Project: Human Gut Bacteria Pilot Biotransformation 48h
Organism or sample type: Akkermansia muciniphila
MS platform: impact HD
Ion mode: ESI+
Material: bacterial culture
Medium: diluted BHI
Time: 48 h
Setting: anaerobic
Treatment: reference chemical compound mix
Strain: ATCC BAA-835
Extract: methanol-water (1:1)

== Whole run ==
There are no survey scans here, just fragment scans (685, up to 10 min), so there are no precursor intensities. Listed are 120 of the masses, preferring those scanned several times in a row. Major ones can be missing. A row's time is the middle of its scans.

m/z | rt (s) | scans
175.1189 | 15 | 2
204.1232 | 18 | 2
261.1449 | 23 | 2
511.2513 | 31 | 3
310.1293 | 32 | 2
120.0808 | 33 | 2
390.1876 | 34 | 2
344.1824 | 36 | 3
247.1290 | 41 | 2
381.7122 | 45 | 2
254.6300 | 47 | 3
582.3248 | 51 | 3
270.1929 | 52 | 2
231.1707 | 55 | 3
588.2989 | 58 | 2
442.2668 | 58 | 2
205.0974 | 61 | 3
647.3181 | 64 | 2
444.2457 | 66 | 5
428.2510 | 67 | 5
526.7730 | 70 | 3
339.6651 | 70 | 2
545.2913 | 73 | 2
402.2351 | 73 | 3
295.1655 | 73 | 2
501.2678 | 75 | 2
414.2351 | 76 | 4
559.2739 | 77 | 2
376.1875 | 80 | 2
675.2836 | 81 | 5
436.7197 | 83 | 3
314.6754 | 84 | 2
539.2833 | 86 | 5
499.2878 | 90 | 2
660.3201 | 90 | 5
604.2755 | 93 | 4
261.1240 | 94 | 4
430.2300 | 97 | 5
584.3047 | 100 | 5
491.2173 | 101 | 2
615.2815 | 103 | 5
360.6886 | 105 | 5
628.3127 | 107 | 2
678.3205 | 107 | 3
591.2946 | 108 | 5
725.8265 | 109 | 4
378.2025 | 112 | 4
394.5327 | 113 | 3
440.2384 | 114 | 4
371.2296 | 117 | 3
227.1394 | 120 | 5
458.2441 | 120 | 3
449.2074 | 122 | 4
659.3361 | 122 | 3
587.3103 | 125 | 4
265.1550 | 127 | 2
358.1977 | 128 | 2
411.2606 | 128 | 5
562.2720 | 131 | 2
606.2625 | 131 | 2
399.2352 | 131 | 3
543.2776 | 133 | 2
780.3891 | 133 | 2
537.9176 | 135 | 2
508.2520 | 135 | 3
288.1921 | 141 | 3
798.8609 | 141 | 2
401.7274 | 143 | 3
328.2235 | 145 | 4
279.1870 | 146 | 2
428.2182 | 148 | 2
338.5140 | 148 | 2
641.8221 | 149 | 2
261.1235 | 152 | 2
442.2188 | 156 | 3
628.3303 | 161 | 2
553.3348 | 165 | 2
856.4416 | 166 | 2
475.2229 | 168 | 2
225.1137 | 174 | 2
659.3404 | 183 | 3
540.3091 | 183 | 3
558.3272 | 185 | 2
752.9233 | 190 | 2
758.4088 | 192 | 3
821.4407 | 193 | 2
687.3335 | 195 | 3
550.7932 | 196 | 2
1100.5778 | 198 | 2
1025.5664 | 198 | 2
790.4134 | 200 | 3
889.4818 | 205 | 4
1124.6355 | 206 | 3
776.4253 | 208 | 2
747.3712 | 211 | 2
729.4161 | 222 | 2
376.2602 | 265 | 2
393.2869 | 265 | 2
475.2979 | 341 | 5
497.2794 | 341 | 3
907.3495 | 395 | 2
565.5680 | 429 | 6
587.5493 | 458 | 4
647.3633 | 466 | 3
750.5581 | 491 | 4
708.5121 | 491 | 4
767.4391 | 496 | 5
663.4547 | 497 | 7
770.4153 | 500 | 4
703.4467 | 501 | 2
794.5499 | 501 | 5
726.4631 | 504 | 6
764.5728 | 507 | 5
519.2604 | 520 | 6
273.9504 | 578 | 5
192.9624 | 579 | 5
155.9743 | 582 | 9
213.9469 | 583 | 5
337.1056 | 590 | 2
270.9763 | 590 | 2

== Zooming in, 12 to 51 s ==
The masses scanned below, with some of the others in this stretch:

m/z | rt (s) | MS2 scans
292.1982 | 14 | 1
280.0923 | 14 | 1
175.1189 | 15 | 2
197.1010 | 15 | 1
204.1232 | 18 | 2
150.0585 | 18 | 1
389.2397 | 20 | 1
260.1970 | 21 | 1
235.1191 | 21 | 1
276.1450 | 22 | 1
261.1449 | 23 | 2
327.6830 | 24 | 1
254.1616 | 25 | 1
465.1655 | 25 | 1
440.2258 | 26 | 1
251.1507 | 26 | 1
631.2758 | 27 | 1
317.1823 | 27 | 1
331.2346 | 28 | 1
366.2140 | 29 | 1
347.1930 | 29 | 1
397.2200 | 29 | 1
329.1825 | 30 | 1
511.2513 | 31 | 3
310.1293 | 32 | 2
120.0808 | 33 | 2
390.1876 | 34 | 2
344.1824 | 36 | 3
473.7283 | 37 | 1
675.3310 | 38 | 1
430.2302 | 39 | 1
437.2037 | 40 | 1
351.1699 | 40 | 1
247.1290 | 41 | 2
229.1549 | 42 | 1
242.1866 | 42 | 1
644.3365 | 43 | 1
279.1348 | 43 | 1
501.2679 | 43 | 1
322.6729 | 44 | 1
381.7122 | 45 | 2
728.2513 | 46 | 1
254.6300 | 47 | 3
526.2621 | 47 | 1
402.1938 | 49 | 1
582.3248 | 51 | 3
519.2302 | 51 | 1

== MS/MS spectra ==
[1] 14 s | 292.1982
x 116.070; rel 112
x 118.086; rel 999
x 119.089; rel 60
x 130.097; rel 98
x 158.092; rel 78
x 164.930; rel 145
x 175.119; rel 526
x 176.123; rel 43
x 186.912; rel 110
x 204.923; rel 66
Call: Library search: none. Candidate ion formulas, none certain: C11H26N5O4+ 0.30. By mass alone: 158.092 C6H12N3O2+, 130.097 C5H12N3O+, 118.086 C5H12NO2+, 116.070 C5H10NO2+.

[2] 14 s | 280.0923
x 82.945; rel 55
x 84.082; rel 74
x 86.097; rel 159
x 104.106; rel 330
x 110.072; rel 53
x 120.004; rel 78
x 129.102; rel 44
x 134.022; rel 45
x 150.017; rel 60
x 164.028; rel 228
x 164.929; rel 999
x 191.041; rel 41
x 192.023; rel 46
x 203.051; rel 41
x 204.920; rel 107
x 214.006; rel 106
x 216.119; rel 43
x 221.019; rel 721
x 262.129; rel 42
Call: Ion formula C8H20NNaO6P+; adduct and structure open.

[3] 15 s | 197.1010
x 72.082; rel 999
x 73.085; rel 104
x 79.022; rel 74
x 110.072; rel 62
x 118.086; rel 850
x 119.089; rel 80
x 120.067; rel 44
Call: Likely Arginine, NC(N)=NCCCC(N)C(=O)O (C6H14N4O2, [M+Na]+). Likely class: Carboxylic acids and derivatives. This ion alone may not settle the call.
Assigned peaks: 72.082: C4H10N+ | 110.072: C5H8N3+ | 118.086: C5H12NO2+ (piece *CCCC(N)C(=O)O)

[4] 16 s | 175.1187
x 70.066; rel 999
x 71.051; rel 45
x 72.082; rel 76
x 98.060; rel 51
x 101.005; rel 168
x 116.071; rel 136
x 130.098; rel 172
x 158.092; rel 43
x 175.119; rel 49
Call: Elutes with scan 3, and together they fit one molecule, C6H14N4O2, as [M+Na]+ there and [M+H]+ here. Likely Arginine, NC(N)=NCCCC(N)C(=O)O (C6H14N4O2, [M+H]+). Likely class: Carboxylic acids and derivatives.
Assigned peaks: 70.066: C4H8N+ | 72.082: C4H10N+ | 98.060: C5H8NO+ | 116.071: C5H10NO2+ (piece *CCCC(N)C(=O)O) | 130.098: C5H12N3O+ | 158.092: C6H12N3O2+ | 175.119: C6H15N4O2+ (precursor)
Candidates for C6H14N4O2 [M+H]+, with the chance of each: Arginine, NC(N)=NCCCC(N)C(=O)O (0.84) | none of these (0.16)

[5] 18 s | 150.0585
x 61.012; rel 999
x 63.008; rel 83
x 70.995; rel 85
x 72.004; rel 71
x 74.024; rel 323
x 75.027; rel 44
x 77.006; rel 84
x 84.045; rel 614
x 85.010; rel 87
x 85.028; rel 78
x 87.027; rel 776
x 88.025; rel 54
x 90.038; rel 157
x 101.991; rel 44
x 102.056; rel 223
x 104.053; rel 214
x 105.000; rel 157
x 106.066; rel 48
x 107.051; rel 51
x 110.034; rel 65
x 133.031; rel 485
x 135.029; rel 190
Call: Ion formula C5H12NO2S+; adduct and structure open. Likely class: Carboxylic acids and derivatives.
Assigned peaks: 70.995: C3H3S+ | 74.024: C2H4NO2+ | 77.006: C2H5OS+ | 84.045: C4H6NO+ | 85.010: C4H5S+ | 85.028: C4H5O2+ | 87.027: C4H7S+ | 104.053: C4H10NS+ | 105.000: C3H5O2S+ | 133.031: C5H9O2S+

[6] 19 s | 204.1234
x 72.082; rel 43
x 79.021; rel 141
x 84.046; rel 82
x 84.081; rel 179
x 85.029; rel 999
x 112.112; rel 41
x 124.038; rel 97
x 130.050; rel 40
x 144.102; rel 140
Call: Ion formula C9H18NO4+; adduct and structure open. This scan alone may not settle the call.
Assigned peaks: 72.082: C4H10N+ | 84.081: C5H10N+ | 85.029: C4H5O2+ | 112.112: C7H14N+ | 124.038: C6H6NO2+ | 130.050: C5H8NO3+ | 144.102: C7H14NO2+
Candidates for C9H18NO4 [M+H]+, with the chance of each: Acetylcarnitine, CC(=O)OC(CC(=O)O)C[N+](C)(C)C (0.28) | none of these (0.72)

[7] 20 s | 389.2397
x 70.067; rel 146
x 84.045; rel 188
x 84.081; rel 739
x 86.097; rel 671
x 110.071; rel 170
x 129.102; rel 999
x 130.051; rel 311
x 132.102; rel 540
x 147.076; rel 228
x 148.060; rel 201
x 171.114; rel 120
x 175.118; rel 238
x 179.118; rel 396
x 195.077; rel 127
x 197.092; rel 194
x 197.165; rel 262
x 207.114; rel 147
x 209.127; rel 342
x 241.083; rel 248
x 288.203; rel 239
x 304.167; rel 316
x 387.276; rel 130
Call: Tentatively Lys-Ile-Glu, CCC(C)C(NC(=O)C(N)CCCCN)C(=O)NC(CCC(=O)O)C(=O)O or a related isomer (C17H32N4O6, [M+H]+).
Assigned peaks: 84.045: C4H6NO+ | 84.081: C5H10N+ | 86.097: C5H12N+ | 110.071: C5H8N3+ | 130.051: C5H8NO3+ | 132.102: C6H14NO2+ | 147.076: C5H11N2O3+ | 148.060: C5H10NO4+ | 179.118: C10H15N2O+ | 195.077: C9H11N2O3+ | 197.092: C9H13N2O3+ | 197.165: C11H21N2O+ | 304.167: C16H22N3O3+
Candidates for C17H32N4O6 [M+H]+, with the chance of each: Lys-Ile-Glu, CCC(C)C(NC(=O)C(N)CCCCN)C(=O)NC(CCC(=O)O)C(=O)O (0.09) | Lys-Leu-Glu, CC(C)CC(NC(=O)C(N)CCCCN)C(=O)NC(CCC(=O)O)C(=O)O (0.08) | none of these (0.83)

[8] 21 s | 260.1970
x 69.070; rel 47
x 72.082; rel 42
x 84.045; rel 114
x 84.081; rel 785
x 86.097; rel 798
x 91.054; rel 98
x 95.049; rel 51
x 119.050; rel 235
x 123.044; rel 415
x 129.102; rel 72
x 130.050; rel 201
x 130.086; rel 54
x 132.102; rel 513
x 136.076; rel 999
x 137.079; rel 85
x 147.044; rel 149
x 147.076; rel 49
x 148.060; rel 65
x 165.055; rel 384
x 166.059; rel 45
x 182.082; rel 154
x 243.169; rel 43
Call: Tentatively Lysyl-Isoleucine, CCC(C)C(NC(=O)C(N)CCCCN)C(=O)O or a related isomer (C12H25N3O3, [M+H]+). Likely class: Carboxylic acids and derivatives.
Assigned peaks: 69.070: C5H9+ | 84.045: C4H6NO+ | 84.081: C5H10N+ | 86.097: C5H12N+ | 91.054: C7H7+ | 95.049: C6H7O+ | 119.050: C8H7O+ | 123.044: C7H7O2+ | 130.050: C5H8NO3+ | 130.086: C6H12NO2+ | 132.102: C6H14NO2+ | 136.076: C8H10NO+ | 147.076: C5H11N2O3+

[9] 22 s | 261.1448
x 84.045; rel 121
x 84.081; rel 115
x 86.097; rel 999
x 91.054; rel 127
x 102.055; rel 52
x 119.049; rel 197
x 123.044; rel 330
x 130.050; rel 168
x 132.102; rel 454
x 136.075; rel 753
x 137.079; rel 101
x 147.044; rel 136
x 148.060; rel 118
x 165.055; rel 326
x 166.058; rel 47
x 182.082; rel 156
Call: Ion C11H21N2O5+, likely [M+H]+ of C11H20N2O5; structure open. Likely class: Carboxylic acids and derivatives. This scan alone may not settle the call.
Assigned peaks: 84.045: C4H6NO+ | 84.081: C5H10N+ | 86.097: C5H12N+ | 91.054: C7H7+ | 102.055: C4H8NO2+ | 119.049: C8H7O+ | 123.044: C7H7O2+ | 130.050: C5H8NO3+ | 132.102: C6H14NO2+ | 136.075: C8H10NO+ | 147.044: C9H7O2+ | 148.060: C5H10NO4+ | 165.055: C9H9O3+ | 182.082: C9H12NO3+

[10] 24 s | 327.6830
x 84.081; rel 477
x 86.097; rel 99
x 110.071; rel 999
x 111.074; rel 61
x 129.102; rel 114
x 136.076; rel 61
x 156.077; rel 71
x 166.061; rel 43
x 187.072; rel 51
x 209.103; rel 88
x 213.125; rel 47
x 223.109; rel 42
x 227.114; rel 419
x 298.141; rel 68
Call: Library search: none. No confident formula. By mass alone: 110.071 C5H8N3+, 86.097 C5H12N+, 84.081 C5H10N+. Often a marker: 110.071 (histidine immonium), 84.081 (lysine or pipecolate immonium); isomers are possible.

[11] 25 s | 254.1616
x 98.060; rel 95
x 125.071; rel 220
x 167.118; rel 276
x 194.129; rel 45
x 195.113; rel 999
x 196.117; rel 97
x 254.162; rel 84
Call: Tentatively Verpacamide A, NC(N)=NCCCC1NC(=O)C2CCCN2C1=O or a related isomer (C11H19N5O2, [M+H]+). Likely class: Carboxylic acids and derivatives.
Assigned peaks: 98.060: C5H8NO+ | 125.071: C6H9N2O+ | 167.118: C9H15N2O+ | 194.129: C10H16N3O+ | 195.113: C10H15N2O2+ | 254.162: C11H20N5O2+ (precursor)

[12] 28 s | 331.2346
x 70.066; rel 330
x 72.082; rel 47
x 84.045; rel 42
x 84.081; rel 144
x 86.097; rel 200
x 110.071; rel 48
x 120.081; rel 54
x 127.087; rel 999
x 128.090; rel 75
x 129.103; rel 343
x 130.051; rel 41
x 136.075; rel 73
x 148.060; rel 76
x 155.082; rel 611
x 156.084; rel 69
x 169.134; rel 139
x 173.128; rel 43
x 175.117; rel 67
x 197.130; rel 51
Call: Ion formula probably C15H31N4O4+.
Assigned peaks: 70.066: C4H8N+ | 72.082: C4H10N+ | 84.045: C4H6NO+ | 84.081: C5H10N+ | 86.097: C5H12N+ | 110.071: C5H8N3+ | 127.087: C6H11N2O+ | 130.051: C5H8NO3+ | 136.075: C8H10NO+ | 148.060: C5H10NO4+ | 155.082: C7H11N2O2+ | 169.134: C9H17N2O+ | 173.128: C8H17N2O2+

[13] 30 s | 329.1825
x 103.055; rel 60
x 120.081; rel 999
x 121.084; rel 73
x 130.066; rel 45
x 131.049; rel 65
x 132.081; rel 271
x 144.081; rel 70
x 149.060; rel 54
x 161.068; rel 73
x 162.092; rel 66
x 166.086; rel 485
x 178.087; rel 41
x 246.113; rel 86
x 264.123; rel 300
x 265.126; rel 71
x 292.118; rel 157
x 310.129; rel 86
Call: Ion C14H25N4O5+, likely [M+H]+ of C14H24N4O5; structure open. This scan alone may not settle the call.
Assigned peaks: 103.055: C8H7+ | 130.066: C9H8N+ | 131.049: C9H7O+ | 132.081: C9H10N+ | 144.081: C10H10N+ | 149.060: C9H9O2+ | 162.092: C10H12NO+ | 166.086: C9H12NO2+ | 178.087: C10H12NO2+
Candidates for C14H24N4O5 [M+H]+, with the chance of each: Asn-Val-Pro, CC(C)C(NC(=O)C(N)CC(N)=O)C(=O)N1CCCC1C(=O)O (0.33) | none of these (0.67)

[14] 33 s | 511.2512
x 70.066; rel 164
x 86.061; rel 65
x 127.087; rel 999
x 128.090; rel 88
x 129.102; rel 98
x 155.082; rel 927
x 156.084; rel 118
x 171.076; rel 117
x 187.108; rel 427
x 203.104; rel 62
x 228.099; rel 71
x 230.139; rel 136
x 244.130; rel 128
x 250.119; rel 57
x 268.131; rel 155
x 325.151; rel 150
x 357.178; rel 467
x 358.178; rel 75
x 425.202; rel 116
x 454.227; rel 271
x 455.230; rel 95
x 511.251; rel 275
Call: Tentatively CC(NC(=O)C1CCCN1C(=O)CNC(=O)C1CC(O)CN1C(=O)C1CCCN1C(=O)CN)C(=O)O or a related isomer (C22H34N6O8, [M+H]+). Likely class: Polypeptides.
Assigned peaks: 70.066: C4H8N+ | 86.061: C4H8NO+ | 127.087: C6H11N2O+ | 155.082: C7H11N2O2+ | 171.076: C7H11N2O3+ | 187.108: C8H15N2O3+ | 230.139: C11H20NO4+ | 244.130: C10H18N3O4+ | 250.119: C12H16N3O3+ | 325.151: C14H21N4O5+ | 357.178: C15H25N4O6+ | 425.202: C19H29N4O7+ | 511.251: C22H35N6O8+ (precursor)

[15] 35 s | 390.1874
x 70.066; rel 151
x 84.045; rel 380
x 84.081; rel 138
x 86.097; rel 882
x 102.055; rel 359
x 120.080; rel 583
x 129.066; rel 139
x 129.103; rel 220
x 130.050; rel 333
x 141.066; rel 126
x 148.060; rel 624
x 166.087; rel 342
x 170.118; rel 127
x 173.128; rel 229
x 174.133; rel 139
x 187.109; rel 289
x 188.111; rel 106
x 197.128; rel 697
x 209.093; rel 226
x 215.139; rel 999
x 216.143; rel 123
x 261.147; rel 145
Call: Tentatively Glu-Leu-Glu, CC(C)CC(NC(=O)C(N)CCC(=O)O)C(=O)NC(CCC(=O)O)C(=O)O or a related isomer (C16H27N3O8, [M+H]+).
Assigned peaks: 70.066: C4H8N+ | 84.045: C4H6NO+ | 84.081: C5H10N+ | 86.097: C5H12N+ | 102.055: C4H8NO2+ | 129.066: C5H9N2O2+ | 130.050: C5H8NO3+ | 141.066: C6H9N2O2+ | 148.060: C5H10NO4+ | 166.087: C9H12NO2+ | 170.118: C9H16NO2+ | 173.128: C8H17N2O2+ | 197.128: C10H17N2O2+ | 209.093: C10H13N2O3+ | 215.139: C10H19N2O3+ | 261.147: C14H19N3O2+•
Candidates for C16H27N3O8 [M+H]+, with the chance of each: Glu-Leu-Glu, CC(C)CC(NC(=O)C(N)CCC(=O)O)C(=O)NC(CCC(=O)O)C(=O)O (0.20) | none of these (0.80)

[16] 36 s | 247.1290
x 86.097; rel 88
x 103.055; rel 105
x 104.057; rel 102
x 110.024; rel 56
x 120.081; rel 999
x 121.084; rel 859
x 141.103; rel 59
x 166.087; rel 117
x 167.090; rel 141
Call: Tentatively aspartylleucine, CC(C)CC(NC(=O)C(N)CC(=O)O)C(=O)O or a related isomer (C10H18N2O5, [M+H]+). Likely class: Carboxylic acids and derivatives.
Assigned peaks: 86.097: C5H12N+ | 103.055: C8H7+ | 110.024: C5H4NO2+ | 141.103: C7H13N2O+ | 166.087: C9H12NO2+
Candidates for C10H18N2O5 [M+H]+, with the chance of each: aspartylleucine, CC(C)CC(NC(=O)C(N)CC(=O)O)C(=O)O (0.24) | none of these (0.76)

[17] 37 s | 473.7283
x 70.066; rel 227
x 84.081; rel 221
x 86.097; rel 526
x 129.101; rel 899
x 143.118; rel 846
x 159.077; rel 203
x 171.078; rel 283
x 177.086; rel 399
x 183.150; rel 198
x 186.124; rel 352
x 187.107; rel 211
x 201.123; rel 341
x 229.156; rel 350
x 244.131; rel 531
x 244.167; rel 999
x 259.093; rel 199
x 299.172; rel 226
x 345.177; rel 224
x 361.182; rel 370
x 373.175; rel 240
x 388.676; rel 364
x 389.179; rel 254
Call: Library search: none. No confident formula. By mass alone: 159.077 C6H11N2O3+, 84.081 C5H10N+. Often a marker: 84.081 (lysine or pipecolate immonium); isomers are possible.

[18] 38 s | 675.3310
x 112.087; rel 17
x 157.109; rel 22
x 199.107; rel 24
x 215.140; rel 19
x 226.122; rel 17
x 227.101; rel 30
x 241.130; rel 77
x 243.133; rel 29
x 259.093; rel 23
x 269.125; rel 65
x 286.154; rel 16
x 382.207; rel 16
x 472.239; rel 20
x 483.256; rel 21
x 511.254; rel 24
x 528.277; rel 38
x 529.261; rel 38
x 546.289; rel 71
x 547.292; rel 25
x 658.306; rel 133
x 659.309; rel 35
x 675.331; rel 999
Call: Ion C27H47N8O12+, likely [M+H]+ of C27H46N8O12; structure open.
Assigned peaks: 112.087: C5H10N3+ | 157.109: C6H13N4O+ | 199.107: C9H15N2O3+ | 215.140: C10H19N2O3+ | 226.122: C15H16NO+ | 241.130: C10H17N4O3+ | 259.093: C10H15N2O6+ | 382.207: C16H32NO9+ | 529.261: C22H37N6O9+ | 546.289: C22H40N7O9+ | 658.306: C27H44N7O12+ | 675.331: C27H47N8O12+ (precursor)
Candidates for C27H46N8O12 [M+H]+, with the chance of each: CC(C)CC(NC(=O)C(CCC(=O)O)NC(=O)C(N)CCCN=C(N)N)C(=O)NC(CCC(=O)O)C(=O)NC(CCC(=O)O)C(=O)O (0.16) | CCC(C)C(NC(=O)C(CCC(=O)O)NC(=O)C(N)CCCNC(=N)N)C(=O)NC(CCC(=O)O)C(=O)NC(CCC(=O)O)C(=O)O (in silico) (0.05) | none of these (0.79)

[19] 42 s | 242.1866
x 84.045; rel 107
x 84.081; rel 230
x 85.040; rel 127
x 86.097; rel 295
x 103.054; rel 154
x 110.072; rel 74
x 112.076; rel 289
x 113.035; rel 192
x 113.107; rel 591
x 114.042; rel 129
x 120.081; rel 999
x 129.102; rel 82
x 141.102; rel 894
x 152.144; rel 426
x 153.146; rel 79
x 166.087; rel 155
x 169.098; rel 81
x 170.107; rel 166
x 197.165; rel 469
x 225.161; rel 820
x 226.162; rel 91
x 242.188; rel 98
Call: Ion formula probably C12H24N3O2+.
Assigned peaks: 84.045: C4H6NO+ | 84.081: C5H10N+ | 85.040: C3H5N2O+ | 86.097: C5H12N+ | 103.054: C8H7+ | 110.072: C5H8N3+ | 112.076: C6H10NO+ | 113.035: C4H5N2O2+ | 113.107: C6H13N2+ | 141.102: C7H13N2O+ | 152.144: C10H18N+ | 169.098: C8H13N2O2+ | 197.165: C11H21N2O+ | 225.161: C12H21N2O2+ | 242.188: C12H24N3O2+ (precursor)
Candidates for C12H23N3O2 [M+H]+, with the chance of each: 3-(4-aminobutyl)-6-(2-methylpropyl)piperazine-2,5-dione, CC(C)CC1NC(=O)C(CCCCN)NC1=O (0.13) | none of these (0.87)

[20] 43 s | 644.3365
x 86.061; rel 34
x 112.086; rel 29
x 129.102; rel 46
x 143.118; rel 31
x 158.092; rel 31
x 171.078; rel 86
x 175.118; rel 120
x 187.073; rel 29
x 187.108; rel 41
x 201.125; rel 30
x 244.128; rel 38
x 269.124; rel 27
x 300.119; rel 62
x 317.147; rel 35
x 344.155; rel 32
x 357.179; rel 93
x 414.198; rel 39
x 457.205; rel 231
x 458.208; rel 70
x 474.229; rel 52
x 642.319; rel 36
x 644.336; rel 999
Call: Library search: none. No confident formula. By mass alone: 158.092 C6H12N3O2+, 143.118 C7H15N2O+.

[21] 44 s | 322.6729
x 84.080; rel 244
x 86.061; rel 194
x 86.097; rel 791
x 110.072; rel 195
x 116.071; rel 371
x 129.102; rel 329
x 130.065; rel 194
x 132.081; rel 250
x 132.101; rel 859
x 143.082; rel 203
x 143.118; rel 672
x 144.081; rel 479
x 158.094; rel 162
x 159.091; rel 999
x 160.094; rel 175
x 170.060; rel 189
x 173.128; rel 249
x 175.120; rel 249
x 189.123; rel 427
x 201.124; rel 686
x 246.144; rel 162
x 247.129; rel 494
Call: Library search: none. No confident formula. By mass alone: 116.071 C5H10NO2+, 86.097 C5H12N+, 84.080 C5H10N+. Often a marker: 86.097 (leucine or isoleucine immonium), 84.080 (lysine or pipecolate immonium); isomers are possible.

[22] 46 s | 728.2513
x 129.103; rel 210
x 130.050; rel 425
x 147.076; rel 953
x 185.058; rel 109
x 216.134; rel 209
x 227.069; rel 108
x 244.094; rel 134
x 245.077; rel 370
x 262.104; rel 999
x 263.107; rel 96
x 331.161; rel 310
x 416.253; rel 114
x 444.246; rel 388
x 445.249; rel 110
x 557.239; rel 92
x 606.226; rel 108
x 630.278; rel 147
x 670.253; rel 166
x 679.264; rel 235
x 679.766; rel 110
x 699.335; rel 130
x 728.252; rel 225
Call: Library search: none. No confident formula. By mass alone: 147.076 C5H11N2O3+, 130.050 C5H8NO3+.

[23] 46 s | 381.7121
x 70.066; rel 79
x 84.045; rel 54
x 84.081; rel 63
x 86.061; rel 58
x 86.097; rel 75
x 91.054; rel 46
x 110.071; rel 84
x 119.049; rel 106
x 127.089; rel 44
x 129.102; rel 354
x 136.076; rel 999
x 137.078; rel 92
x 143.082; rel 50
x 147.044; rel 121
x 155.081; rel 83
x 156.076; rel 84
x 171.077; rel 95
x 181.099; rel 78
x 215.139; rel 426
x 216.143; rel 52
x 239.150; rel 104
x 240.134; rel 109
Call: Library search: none. No confident formula. By mass alone: 156.076 C6H10N3O2+, 136.076 C8H10NO+, 110.071 C5H8N3+, 86.097 C5H12N+, 86.061 C4H8NO+, 84.081 C5H10N+, 84.045 C4H6NO+. Often a marker: 136.076 (tyrosine immonium); isomers are possible.

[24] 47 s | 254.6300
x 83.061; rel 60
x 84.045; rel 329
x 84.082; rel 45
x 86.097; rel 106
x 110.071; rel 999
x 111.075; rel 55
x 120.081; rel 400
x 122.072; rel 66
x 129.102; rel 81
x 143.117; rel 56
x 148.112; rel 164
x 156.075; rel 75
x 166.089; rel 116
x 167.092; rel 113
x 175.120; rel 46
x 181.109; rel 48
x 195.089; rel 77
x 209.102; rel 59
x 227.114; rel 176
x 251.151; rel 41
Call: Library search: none. No confident formula.

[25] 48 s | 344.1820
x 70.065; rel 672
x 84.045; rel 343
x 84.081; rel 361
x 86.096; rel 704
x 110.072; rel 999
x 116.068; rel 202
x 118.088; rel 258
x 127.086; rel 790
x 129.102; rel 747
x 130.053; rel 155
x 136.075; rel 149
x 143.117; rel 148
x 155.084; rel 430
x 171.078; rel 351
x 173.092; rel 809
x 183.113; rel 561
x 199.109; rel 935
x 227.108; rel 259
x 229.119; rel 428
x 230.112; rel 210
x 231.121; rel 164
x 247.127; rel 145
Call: Ion C15H26N3O6+, likely [M+H]+ of C15H25N3O6; structure open. This scan alone may not settle the call.
Assigned peaks: 70.065: C4H8N+ | 84.045: C4H6NO+ | 84.081: C5H10N+ | 86.096: C5H12N+ | 110.072: C5H8N3+ | 127.086: C6H11N2O+ | 130.053: C8H6N2+• | 136.075: C8H10NO+ | 143.117: C7H15N2O+ | 173.092: C7H13N2O3+ | 183.113: C9H15N2O2+ | 229.119: C10H17N2O4+
Candidates for C15H25N3O6 [M+H]+, with the chance of each: Asp-Leu-Pro, CC(C)CC(NC(=O)C(N)CC(=O)O)C(=O)N1CCCC1C(=O)O (0.15) | Leu-Asp-Pro, CC(C)CC(N)C(=O)NC(CC(=O)O)C(=O)N1CCCC1C(=O)O (0.12) | Asp-Ile-Pro, CCC(C)C(NC(=O)C(N)CC(=O)O)C(=O)N1CCCC1C(=O)O (0.04) | none of these (0.69)

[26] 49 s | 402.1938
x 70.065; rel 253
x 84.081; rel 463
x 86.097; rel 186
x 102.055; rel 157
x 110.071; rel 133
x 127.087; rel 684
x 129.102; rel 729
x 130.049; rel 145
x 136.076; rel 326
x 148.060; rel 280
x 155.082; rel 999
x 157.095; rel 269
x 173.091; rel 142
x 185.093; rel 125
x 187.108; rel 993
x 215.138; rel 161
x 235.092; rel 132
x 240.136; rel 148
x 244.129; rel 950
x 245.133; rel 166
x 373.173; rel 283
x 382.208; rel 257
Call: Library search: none. No confident formula. By mass alone: 155.082 C7H11N2O2+, 136.076 C8H10NO+, 130.049 C5H8NO3+, 127.087 C6H11N2O+, 110.071 C5H8N3+, 102.055 C4H8NO2+, 84.081 C5H10N+, 70.065 C4H8N+. Often a marker: 136.076 (tyrosine immonium), 84.081 (lysine or pipecolate immonium), 70.065 (proline immonium); isomers are possible.

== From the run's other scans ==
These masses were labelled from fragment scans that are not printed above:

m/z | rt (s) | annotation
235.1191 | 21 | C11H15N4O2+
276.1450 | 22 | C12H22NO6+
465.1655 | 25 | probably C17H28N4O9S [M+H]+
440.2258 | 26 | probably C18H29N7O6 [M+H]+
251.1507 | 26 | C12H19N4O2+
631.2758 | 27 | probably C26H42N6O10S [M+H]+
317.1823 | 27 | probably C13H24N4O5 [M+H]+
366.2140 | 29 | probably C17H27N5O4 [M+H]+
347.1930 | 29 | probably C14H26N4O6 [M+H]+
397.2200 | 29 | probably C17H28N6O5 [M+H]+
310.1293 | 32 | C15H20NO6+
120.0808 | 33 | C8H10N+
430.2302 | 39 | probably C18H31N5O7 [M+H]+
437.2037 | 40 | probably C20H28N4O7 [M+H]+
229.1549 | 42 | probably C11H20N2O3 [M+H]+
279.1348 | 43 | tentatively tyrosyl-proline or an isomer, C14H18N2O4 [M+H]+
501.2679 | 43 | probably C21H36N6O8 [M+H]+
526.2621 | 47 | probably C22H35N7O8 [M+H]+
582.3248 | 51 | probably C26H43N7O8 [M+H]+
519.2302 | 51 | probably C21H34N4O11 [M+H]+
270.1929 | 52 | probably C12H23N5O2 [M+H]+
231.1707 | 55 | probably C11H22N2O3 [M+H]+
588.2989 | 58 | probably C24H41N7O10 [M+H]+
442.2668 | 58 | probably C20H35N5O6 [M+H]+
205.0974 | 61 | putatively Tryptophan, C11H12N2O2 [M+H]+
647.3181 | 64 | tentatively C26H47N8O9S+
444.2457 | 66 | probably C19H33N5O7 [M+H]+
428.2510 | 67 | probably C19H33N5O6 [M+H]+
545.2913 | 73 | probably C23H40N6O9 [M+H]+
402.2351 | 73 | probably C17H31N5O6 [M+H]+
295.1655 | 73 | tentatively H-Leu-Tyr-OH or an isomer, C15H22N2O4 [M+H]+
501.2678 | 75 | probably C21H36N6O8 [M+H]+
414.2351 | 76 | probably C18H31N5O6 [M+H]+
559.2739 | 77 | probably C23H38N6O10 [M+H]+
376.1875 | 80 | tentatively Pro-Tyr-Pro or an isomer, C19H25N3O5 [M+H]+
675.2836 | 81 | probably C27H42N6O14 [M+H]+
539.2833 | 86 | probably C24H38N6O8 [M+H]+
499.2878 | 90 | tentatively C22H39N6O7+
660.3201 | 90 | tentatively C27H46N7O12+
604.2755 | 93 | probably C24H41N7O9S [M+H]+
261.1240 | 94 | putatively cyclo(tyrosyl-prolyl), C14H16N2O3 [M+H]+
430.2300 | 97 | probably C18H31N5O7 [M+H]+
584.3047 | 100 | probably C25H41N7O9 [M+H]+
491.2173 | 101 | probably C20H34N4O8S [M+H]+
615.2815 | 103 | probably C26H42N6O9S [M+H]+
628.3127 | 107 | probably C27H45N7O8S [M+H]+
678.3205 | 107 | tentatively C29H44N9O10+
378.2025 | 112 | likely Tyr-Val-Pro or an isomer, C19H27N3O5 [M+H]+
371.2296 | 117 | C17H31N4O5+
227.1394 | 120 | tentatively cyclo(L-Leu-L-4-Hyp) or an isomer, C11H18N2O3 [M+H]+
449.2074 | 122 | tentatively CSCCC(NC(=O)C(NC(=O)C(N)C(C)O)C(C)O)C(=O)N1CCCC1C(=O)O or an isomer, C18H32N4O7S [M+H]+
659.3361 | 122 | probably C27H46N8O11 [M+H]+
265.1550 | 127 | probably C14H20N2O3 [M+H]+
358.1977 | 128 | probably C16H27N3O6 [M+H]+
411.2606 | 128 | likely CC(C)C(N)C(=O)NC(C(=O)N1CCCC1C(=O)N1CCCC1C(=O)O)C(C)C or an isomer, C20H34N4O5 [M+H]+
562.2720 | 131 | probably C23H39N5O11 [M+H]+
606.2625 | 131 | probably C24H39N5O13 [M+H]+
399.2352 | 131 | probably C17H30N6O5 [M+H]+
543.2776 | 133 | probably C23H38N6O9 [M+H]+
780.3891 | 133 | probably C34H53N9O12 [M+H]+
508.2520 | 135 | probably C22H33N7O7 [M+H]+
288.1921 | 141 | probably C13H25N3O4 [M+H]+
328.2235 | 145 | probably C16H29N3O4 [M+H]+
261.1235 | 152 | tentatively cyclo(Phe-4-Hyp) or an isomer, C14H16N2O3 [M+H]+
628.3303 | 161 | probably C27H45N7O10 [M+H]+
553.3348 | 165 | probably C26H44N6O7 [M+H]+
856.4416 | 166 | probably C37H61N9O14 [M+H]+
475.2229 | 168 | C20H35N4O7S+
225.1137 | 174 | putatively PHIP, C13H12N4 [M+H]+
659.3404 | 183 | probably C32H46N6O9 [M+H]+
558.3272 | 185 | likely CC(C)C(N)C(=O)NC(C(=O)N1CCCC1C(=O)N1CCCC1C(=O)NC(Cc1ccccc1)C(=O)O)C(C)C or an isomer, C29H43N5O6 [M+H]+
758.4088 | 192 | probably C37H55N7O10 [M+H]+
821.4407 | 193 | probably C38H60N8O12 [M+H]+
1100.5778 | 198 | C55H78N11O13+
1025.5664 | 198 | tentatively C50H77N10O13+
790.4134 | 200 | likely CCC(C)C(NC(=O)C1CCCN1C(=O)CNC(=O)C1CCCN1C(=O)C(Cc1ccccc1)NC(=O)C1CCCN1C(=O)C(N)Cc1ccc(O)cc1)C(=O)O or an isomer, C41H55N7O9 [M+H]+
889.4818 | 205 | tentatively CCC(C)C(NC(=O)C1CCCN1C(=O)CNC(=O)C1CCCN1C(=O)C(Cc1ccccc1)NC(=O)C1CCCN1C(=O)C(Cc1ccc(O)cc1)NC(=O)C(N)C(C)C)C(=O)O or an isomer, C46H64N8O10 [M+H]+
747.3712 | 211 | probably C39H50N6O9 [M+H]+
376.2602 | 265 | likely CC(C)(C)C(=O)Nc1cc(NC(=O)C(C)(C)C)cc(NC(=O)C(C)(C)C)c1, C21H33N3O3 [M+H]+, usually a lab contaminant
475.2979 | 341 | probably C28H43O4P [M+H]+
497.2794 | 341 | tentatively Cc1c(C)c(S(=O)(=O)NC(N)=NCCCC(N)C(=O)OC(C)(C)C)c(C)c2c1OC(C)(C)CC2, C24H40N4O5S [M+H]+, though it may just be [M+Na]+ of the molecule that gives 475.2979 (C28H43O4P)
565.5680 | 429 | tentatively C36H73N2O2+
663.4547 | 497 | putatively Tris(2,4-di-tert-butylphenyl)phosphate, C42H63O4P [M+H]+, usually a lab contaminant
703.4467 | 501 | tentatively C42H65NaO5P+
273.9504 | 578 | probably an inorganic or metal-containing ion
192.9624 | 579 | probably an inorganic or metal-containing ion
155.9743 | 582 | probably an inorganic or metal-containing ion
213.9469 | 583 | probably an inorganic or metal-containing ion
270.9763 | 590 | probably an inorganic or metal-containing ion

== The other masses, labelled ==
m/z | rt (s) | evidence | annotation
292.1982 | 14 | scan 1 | not assigned
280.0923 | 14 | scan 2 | probably C8H20NNaO6P+
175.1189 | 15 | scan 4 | likely Arginine, C6H14N4O2 [M+H]+
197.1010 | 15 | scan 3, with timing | probably [M+Na]+ of the molecule that gives 175.1189 (likely Arginine)
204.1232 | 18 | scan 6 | probably C9H18NO4+
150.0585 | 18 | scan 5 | C5H12NO2S+
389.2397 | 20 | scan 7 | tentatively Lys-Ile-Glu or an isomer, C17H32N4O6 [M+H]+
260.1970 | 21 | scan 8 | tentatively Lysyl-Isoleucine or an isomer, C12H25N3O3 [M+H]+
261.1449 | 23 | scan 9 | probably C11H20N2O5 [M+H]+
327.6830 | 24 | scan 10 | not assigned
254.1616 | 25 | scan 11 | tentatively Verpacamide A or an isomer, C11H19N5O2 [M+H]+
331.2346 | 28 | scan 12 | tentatively C15H31N4O4+
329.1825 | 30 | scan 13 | probably C14H24N4O5 [M+H]+
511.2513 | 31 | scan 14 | tentatively CC(NC(=O)C1CCCN1C(=O)CNC(=O)C1CC(O)CN1C(=O)C1CCCN1C(=O)CN)C(=O)O or an isomer, C22H34N6O8 [M+H]+
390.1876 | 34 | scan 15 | tentatively Glu-Leu-Glu or an isomer, C16H27N3O8 [M+H]+
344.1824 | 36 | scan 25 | probably C15H25N3O6 [M+H]+
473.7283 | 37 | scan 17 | not assigned
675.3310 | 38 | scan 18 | probably C27H46N8O12 [M+H]+
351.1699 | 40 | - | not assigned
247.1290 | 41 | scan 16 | tentatively aspartylleucine or an isomer, C10H18N2O5 [M+H]+
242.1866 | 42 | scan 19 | tentatively C12H24N3O2+
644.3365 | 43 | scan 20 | not assigned
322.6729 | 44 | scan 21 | not assigned
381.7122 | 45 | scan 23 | not assigned
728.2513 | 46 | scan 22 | not assigned
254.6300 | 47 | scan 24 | not assigned
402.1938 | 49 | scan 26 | not assigned
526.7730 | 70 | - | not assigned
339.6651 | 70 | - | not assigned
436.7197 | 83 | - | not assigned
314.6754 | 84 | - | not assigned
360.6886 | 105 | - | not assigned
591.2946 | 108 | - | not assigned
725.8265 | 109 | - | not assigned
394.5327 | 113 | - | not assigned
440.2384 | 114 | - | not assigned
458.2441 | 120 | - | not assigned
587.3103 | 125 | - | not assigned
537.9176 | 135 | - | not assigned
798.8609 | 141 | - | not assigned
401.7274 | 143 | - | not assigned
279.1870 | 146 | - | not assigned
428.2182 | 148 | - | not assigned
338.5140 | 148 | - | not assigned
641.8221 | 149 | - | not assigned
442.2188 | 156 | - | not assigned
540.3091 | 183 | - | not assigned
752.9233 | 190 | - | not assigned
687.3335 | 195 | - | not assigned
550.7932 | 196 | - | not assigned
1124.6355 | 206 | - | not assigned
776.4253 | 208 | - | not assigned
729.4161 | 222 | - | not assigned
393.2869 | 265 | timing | probably [M+NH4]+ of the molecule that gives 376.2602 (C21H33N3O3), usually a lab contaminant
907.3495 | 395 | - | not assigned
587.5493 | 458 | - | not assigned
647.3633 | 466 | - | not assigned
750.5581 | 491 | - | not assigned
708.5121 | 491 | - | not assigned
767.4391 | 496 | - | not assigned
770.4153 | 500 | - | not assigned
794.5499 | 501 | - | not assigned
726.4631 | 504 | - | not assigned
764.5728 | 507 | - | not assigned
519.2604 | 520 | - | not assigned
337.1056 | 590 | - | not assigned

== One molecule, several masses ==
- At 15 s, 2 masses probably come from one molecule, likely Arginine (C6H14N4O2): 175.1189 [M+H]+ and 197.1010 [M+Na]+.
- At 265 s, 2 masses probably come from one molecule, likely CC(C)(C)C(=O)Nc1cc(NC(=O)C(C)(C)C)cc(NC(=O)C(C)(C)C)c1 (C21H33N3O3), usually a lab contaminant: 376.2602 [M+H]+ and 393.2869 [M+NH4]+.